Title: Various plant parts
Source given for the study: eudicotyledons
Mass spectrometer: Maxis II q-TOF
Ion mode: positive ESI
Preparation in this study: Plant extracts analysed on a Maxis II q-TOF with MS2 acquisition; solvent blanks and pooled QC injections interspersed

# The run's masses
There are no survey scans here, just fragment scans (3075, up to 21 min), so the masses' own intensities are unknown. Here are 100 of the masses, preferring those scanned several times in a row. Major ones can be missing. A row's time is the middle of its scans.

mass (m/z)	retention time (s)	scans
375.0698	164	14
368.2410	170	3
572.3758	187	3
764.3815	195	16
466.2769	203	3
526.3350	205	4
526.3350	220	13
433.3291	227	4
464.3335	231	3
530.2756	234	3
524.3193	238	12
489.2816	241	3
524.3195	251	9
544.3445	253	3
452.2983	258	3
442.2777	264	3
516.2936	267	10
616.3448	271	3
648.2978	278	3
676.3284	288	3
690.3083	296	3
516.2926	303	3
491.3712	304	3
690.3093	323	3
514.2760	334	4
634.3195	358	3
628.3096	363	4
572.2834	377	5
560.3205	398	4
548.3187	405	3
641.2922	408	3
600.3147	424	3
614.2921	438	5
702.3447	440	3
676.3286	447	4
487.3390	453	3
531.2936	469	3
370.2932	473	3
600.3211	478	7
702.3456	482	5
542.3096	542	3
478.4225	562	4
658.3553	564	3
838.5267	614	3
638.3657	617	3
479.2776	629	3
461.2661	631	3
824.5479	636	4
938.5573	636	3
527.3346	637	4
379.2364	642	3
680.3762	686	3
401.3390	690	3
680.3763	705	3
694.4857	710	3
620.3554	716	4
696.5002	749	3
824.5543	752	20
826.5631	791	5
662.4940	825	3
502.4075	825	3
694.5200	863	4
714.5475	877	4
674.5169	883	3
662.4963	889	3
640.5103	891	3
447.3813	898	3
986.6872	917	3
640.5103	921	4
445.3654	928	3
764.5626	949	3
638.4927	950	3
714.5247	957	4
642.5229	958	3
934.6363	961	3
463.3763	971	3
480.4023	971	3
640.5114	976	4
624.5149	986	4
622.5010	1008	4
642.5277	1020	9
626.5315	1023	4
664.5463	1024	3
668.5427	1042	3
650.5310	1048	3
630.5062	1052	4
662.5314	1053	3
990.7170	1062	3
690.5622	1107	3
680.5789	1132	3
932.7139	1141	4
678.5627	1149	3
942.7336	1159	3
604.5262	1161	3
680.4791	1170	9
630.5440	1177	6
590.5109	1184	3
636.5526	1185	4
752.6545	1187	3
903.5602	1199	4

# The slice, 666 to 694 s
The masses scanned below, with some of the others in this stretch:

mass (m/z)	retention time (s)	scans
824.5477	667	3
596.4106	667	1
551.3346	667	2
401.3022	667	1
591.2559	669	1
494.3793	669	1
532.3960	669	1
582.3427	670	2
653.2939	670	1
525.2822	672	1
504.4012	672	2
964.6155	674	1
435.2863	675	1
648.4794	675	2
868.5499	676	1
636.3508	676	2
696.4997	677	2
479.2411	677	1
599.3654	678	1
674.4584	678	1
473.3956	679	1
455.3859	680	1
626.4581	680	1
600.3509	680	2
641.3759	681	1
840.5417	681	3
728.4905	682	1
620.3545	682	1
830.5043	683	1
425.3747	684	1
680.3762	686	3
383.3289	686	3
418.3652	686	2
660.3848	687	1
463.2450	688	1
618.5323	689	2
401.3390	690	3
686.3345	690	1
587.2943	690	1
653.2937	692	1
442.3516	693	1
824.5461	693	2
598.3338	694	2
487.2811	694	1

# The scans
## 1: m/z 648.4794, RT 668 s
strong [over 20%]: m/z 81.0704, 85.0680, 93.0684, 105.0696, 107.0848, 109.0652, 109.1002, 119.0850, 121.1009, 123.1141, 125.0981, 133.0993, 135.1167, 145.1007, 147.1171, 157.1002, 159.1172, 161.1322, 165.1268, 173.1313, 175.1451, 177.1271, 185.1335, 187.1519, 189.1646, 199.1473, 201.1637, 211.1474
Ion formula probably C38H66NO7+.
Fragment ions:
  81.0704 C6H9+
  105.0696 C8H9+
  107.0848 C8H11+
  109.0652 C7H9O+
  109.1002 C8H13+
  119.0850 C9H11+
  157.1002 C12H13+
  165.1268 C11H17O+
  173.1313 C13H17+
  177.1271 C12H17O+
  199.1473 C15H19+
  201.1637 C15H21+
  211.1474 C16H19+

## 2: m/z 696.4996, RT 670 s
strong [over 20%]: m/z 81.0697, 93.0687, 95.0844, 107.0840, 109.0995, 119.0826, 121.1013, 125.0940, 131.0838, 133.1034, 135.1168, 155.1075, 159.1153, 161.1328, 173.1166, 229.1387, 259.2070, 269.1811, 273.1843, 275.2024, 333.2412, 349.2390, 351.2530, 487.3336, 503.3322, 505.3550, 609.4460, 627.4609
By mass alone: 95.0844 C7H11+, 81.0697 C6H9+. No formula scored well. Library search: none.

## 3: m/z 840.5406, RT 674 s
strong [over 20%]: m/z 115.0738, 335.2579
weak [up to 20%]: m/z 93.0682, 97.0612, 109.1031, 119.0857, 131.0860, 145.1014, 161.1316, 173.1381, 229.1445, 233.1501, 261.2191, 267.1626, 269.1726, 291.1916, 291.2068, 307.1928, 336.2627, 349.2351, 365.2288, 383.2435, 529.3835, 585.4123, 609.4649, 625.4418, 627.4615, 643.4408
Tentatively the lipid Hex2Cer 33:5;O2 (C45H77NO13, [M+H]+).
Fragment ions:
  119.0857 C9H11+
  131.0860 C10H11+
  229.1445 C15H19NO+•
  261.2191 C18H29O+
  267.1626 C18H21NO+•
  269.1726 C15H25O4+
  307.1928 C21H25NO+•
  335.2579 C21H35O3+
  349.2351 C21H33O4+
  383.2435 C21H35O6+
  585.4123 C36H57O6+
  627.4615 C39H63O6+
  643.4408 C35H63O10+

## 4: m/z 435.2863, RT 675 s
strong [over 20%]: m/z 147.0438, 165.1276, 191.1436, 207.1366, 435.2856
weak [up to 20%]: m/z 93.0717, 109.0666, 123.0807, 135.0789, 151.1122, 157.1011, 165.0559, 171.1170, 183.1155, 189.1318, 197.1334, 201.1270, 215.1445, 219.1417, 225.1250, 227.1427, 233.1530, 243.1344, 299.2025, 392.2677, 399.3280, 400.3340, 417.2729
Ion formula probably C29H39O3+.
Fragment ions:
  123.0807 C8H11O+
  147.0438 C9H7O2+
  151.1122 C10H15O+
  157.1011 C12H13+
  165.1276 C11H17O+
  171.1170 C13H15+
  183.1155 C14H15+
  191.1436 C13H19O+
  201.1270 C14H17O+
  207.1366 C13H19O2+
  227.1427 C16H19O+
  233.1530 C15H21O2+
  392.2677 C27H36O2+•
  435.2856 precursor

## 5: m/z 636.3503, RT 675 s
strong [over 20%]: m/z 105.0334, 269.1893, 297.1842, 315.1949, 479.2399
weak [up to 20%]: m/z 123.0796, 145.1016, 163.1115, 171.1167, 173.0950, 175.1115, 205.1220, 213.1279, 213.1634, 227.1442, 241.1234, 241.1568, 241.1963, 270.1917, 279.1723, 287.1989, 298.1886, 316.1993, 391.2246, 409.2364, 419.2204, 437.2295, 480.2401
By mass alone: 171.1167 C13H15+, 163.1115 C11H15O+. No formula scored well. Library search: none.

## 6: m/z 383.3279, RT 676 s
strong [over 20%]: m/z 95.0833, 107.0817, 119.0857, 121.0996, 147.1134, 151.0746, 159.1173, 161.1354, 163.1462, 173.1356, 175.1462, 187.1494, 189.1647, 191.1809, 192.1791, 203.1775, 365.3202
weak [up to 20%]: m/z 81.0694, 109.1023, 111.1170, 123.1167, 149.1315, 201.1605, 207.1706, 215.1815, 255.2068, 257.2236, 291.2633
Neutral losses: H2O to 365.3202. By mass alone: 149.1315 C11H17+, 123.1167 C9H15+, 119.0857 C9H11+, 111.1170 C8H15+, 81.0694 C6H9+. No formula scored well. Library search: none.

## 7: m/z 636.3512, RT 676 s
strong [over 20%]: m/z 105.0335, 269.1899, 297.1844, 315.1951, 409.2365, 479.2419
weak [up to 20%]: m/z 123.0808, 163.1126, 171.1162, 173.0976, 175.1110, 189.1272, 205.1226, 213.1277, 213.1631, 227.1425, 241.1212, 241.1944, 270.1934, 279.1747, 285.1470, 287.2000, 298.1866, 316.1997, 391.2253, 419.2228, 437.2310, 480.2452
By mass alone: 171.1162 C13H15+, 123.0808 C8H11O+. No formula scored well. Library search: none.

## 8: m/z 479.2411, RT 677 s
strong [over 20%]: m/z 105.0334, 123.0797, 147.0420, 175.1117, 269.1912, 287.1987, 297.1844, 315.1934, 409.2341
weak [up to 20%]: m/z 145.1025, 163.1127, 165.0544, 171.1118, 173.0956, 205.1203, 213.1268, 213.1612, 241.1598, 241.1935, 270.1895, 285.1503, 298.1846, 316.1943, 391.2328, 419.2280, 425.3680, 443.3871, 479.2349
Ion formula C29H35O6+; adduct and structure open.
Fragment ions:
  105.0334 C7H5O+
  123.0797 C8H11O+
  165.0544 C9H9O3+
  173.0956 C12H13O+
  175.1117 C12H15O+
  213.1268 C15H17O+
  241.1935 C18H25+
  287.1987 C19H27O2+
  297.1844 C20H25O2+
  315.1934 C20H27O3+
  409.2341 C26H33O4+ (loss of C3H2O2)
Ranked candidates:
  0.04 CC(=O)OC1C(C)=CC2(OC(=O)c3ccccc3)C(=O)C(C)=CC3C(CCC4(C)OC4C12)C3(C)C as [M+H]+
  0.04 CC(=O)OC12CC(C)C(OC(=O)c3ccccc3)C1C=C(C)C(O)CC(=O)C(C)(C)C=CC(C)C2=O as [M+H-H2O]+
  0.03 CC(=O)OC1C(C)=CC23C(=O)C(C=C(C)C(OC(=O)c4ccccc4)C12O)C1C(CC3C)C1(C)C as [M+H]+
  0.89 none of these

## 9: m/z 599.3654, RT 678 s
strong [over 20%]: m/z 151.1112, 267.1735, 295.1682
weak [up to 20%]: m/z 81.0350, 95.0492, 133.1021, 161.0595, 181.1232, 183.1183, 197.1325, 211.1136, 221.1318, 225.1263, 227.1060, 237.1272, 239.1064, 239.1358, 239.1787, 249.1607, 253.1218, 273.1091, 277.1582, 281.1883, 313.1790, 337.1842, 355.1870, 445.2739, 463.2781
Ion formula probably C34H51N2O7+. Another ion of the same compound would help confirm this.
Fragment ions:
  95.0492 C6H7O+
  151.1112 C10H15O+
  161.0595 C10H9O2+
  197.1325 C15H17+
  221.1318 C17H17+
  225.1263 C16H17O+
  227.1060 C15H15O2+
  237.1272 C17H17O+
  239.1064 C16H15O2+
  239.1787 C18H23+
  253.1218 C17H17O2+
  267.1735 C19H23O+
  277.1582 C20H21O+
  281.1883 C20H25O+
  295.1682 C20H23O2+
  313.1790 C20H25O3+
  355.1870 C17H27N2O6+
  463.2781 C25H39N2O6+

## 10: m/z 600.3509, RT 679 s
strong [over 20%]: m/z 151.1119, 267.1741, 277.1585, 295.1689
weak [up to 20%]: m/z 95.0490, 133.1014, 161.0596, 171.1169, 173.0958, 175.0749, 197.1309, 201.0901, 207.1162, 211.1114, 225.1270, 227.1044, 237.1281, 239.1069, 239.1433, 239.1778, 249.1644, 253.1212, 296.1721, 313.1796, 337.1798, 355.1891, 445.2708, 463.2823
C34H50NO8+; most likely C34H46O8 as [M+NH4]+. No structure assigned. Likely class: Prenol lipids.
Fragment ions:
  95.0490 C6H7O+
  151.1119 C10H15O+
  161.0596 C10H9O2+
  171.1169 C13H15+
  173.0958 C12H13O+
  175.0749 C11H11O2+
  197.1309 C15H17+
  201.0901 C13H13O2+
  207.1162 C16H15+
  211.1114 C15H15O+
  225.1270 C16H17O+
  237.1281 C17H17O+
  239.1069 C16H15O2+
  239.1433 C17H19O+
  239.1778 C18H23+
  249.1644 C19H21+
  253.1212 C17H17O2+
  267.1741 C19H23O+
  277.1585 C20H21O+
  295.1689 C20H23O2+
  313.1796 C20H25O3+
  337.1798 C22H25O3+
  355.1891 C22H27O4+
  463.2823 C30H39O4+

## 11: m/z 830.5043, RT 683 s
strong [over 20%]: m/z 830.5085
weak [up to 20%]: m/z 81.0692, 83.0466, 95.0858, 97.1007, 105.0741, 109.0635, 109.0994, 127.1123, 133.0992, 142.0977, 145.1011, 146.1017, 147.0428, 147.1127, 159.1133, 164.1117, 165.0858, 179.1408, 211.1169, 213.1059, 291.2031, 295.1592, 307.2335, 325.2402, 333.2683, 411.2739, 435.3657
By mass alone: 127.1123 C8H15O+, 97.1007 C7H13+, 95.0858 C7H11+, 81.0692 C6H9+. No formula scored well. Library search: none.

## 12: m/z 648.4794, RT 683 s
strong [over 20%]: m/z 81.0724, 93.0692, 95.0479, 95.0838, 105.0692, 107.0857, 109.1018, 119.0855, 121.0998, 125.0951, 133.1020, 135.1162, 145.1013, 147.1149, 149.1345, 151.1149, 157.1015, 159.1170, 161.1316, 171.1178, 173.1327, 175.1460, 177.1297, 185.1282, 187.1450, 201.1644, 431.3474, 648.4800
Ion formula probably C38H66NO7+.

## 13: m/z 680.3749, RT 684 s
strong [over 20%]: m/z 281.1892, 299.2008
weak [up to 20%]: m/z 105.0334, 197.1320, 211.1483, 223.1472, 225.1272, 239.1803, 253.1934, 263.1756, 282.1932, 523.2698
Ion formula probably C40H50N5O5+.
Fragment ions:
  105.0334 C7H5O+
  197.1320 C15H17+
  211.1483 C16H19+
  223.1472 C17H19+
  225.1272 C16H17O+
  253.1934 C19H25+
  263.1756 C15H23N2O2+
  281.1892 C20H25O+
  299.2008 C20H27O2+

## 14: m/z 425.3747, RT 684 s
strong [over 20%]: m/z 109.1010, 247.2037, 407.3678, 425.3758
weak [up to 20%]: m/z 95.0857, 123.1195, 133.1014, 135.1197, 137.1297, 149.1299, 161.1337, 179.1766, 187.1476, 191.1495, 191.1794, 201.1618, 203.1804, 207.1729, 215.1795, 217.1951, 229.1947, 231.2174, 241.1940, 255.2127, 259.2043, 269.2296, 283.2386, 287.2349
Ion formula C30H49O+; adduct and structure open.
Fragment ions:
  95.0857 C7H11+
  109.1010 C8H13+
  187.1476 C14H19+
  191.1794 C14H23+
  207.1729 C14H23O+
  215.1795 C16H23+
  217.1951 C16H25+
  229.1947 C17H25+
  241.1940 C18H25+
  247.2037 C17H27O+
  259.2043 C18H27O+
  287.2349 C20H31O+
  407.3678 C30H47+ (loss of H2O)
  425.3758 precursor

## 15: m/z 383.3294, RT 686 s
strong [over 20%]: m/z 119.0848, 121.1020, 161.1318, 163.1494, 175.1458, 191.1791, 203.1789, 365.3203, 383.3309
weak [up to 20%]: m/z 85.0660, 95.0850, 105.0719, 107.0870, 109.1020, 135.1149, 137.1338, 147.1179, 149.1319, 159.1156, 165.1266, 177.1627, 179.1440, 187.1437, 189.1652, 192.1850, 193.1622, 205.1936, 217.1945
Ion formula C27H43O+; adduct and structure open.
Fragment ions:
  95.0850 C7H11+
  119.0848 C9H11+
  149.1319 C11H17+
  165.1266 C11H17O+
  177.1627 C13H21+
  191.1791 C14H23+
  203.1789 C15H23+
  205.1936 C15H25+
  217.1945 C16H25+
  365.3203 C27H41+ (loss of H2O)
  383.3309 precursor

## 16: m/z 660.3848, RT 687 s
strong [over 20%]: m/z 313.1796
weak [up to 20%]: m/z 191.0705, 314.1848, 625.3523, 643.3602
Neutral losses: NH3 to 643.3602, H2O + NH3 to 625.3523. No formula scored well. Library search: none.

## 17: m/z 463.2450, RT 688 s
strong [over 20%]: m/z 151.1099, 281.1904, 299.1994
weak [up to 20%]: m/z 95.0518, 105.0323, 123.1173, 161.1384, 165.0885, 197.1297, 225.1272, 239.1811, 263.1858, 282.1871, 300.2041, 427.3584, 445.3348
Ion formula probably C29H35O5+.
Fragment ions:
  105.0323 C7H5O+
  123.1173 C9H15+
  225.1272 C16H17O+
  263.1858 C13H27O5+
  281.1904 C20H25O+
  299.1994 C20H27O2+

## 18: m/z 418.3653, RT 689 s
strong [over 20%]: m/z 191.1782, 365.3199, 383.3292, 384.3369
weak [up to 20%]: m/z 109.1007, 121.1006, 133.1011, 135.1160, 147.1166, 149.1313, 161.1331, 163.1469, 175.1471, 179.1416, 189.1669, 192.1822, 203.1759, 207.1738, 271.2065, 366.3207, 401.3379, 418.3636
C27H48NO2+; most likely C27H44O2 as [M+NH4]+. No structure assigned.
Fragment ions:
  109.1007 C8H13+
  149.1313 C11H17+
  163.1469 C12H19+
  175.1471 C13H19+
  179.1416 C12H19O+
  191.1782 C14H23+
  207.1738 C14H23O+
  365.3199 C27H41+ (loss of 2 H2O + NH3)
  383.3292 C27H43O+ (loss of H2O + NH3)
  384.3369 C27H44O+•
  401.3379 C27H45O2+ (loss of NH3)
  418.3636 precursor

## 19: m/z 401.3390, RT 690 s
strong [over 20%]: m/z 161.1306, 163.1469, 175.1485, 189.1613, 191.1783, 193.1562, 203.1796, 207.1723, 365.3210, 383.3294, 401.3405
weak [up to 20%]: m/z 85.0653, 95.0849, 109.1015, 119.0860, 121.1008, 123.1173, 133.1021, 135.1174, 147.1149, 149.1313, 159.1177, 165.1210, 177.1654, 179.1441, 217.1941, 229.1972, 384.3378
Elutes with scan 18, and together they fit one molecule, C27H44O2, as [M+NH4]+ there and [M+H]+ here. So this ion is probably C27H45O2+.
Fragment ions:
  85.0653 C5H9O+
  95.0849 C7H11+
  109.1015 C8H13+
  119.0860 C9H11+
  123.1173 C9H15+
  149.1313 C11H17+
  163.1469 C12H19+
  175.1485 C13H19+
  191.1783 C14H23+
  203.1796 C15H23+
  217.1941 C16H25+
  365.3210 C27H41+ (loss of 2 H2O)
  383.3294 C27H43O+ (loss of H2O)
  384.3378 C27H44O+•
  401.3405 precursor
Ranked candidates for C27H44O2 [M+H]+:
  0.10 CC1(C)C(O)CCC2(C)C1CCC1(C)C2CCC2C1(C)CCC1(C)CCC3OC321
  0.09 CC12CCC(=O)C1C1CCC3C4(C)CCC(O)C(C)(C)C4CCC3(C)C1(C)CC2
  0.81 none of these

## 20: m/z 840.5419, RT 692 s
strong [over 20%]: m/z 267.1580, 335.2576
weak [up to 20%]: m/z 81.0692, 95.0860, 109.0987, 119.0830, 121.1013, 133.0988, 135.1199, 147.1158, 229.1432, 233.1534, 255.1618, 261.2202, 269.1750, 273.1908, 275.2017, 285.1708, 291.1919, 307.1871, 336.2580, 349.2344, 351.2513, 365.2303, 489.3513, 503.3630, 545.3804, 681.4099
Ion formula probably C45H78NO13+.
Fragment ions:
  81.0692 C6H9+
  95.0860 C7H11+
  229.1432 C12H21O4+
  233.1534 C15H21O2+
  261.2202 C18H29O+
  267.1580 C15H23O4+
  269.1750 C15H25O4+
  335.2576 C21H35O3+
  349.2344 C21H33O4+
  351.2513 C21H35O4+
  365.2303 C21H33O5+
  545.3804 C33H53O6+

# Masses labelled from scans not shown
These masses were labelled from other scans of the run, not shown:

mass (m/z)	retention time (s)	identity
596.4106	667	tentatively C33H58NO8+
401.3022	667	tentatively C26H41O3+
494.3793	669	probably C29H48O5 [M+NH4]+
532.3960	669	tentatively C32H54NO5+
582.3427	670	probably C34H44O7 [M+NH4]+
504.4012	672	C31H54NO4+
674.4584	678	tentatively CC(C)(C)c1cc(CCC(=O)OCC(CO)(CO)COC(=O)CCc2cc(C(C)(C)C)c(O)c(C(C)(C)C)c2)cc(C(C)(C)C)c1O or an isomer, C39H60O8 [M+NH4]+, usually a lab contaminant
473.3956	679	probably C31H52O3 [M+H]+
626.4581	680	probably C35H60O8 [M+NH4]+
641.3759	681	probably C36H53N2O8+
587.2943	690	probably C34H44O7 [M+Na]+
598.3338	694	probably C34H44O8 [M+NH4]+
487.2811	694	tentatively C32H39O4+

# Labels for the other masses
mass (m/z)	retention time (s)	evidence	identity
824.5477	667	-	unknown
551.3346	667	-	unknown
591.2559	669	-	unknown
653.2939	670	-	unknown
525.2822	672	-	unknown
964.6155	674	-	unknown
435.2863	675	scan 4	tentatively C29H39O3+
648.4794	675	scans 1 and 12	tentatively C38H66NO7+
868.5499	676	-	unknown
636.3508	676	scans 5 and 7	unknown
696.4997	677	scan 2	unknown
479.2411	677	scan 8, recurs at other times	C29H35O6+ (perhaps background, or a peak's tail)
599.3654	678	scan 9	tentatively C34H51N2O7+
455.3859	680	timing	probably [M+H-H2O]+ of the molecule that gives 473.3956 (C31H52O3)
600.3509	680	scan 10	probably C34H46O8 [M+NH4]+
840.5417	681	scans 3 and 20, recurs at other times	tentatively Hex2Cer 33:5;O2, C45H77NO13 [M+H]+ (perhaps background, or a peak's tail)
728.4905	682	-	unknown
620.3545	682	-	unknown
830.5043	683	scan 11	unknown
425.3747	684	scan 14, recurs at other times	C30H49O+ (perhaps background, or a peak's tail)
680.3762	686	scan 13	tentatively C40H50N5O5+
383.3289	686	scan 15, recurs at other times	C27H43O+ (perhaps background, or a peak's tail)
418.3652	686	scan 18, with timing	probably [M+NH4]+ of the molecule that gives 401.3390 (C27H44O2)
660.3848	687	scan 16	unknown
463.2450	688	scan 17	tentatively C29H35O5+
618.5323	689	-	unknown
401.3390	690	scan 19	probably C27H44O2 [M+H]+
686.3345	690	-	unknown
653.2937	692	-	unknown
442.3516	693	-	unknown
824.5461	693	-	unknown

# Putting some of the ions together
- At 679 s, 2 masses probably come from one molecule, C31H52O3: 473.3956 [M+H]+ and 455.3859 [M+H-H2O]+.
- At 690 s, 2 masses probably come from one molecule, C27H44O2: 401.3390 [M+H]+ and 418.3652 [M+NH4]+.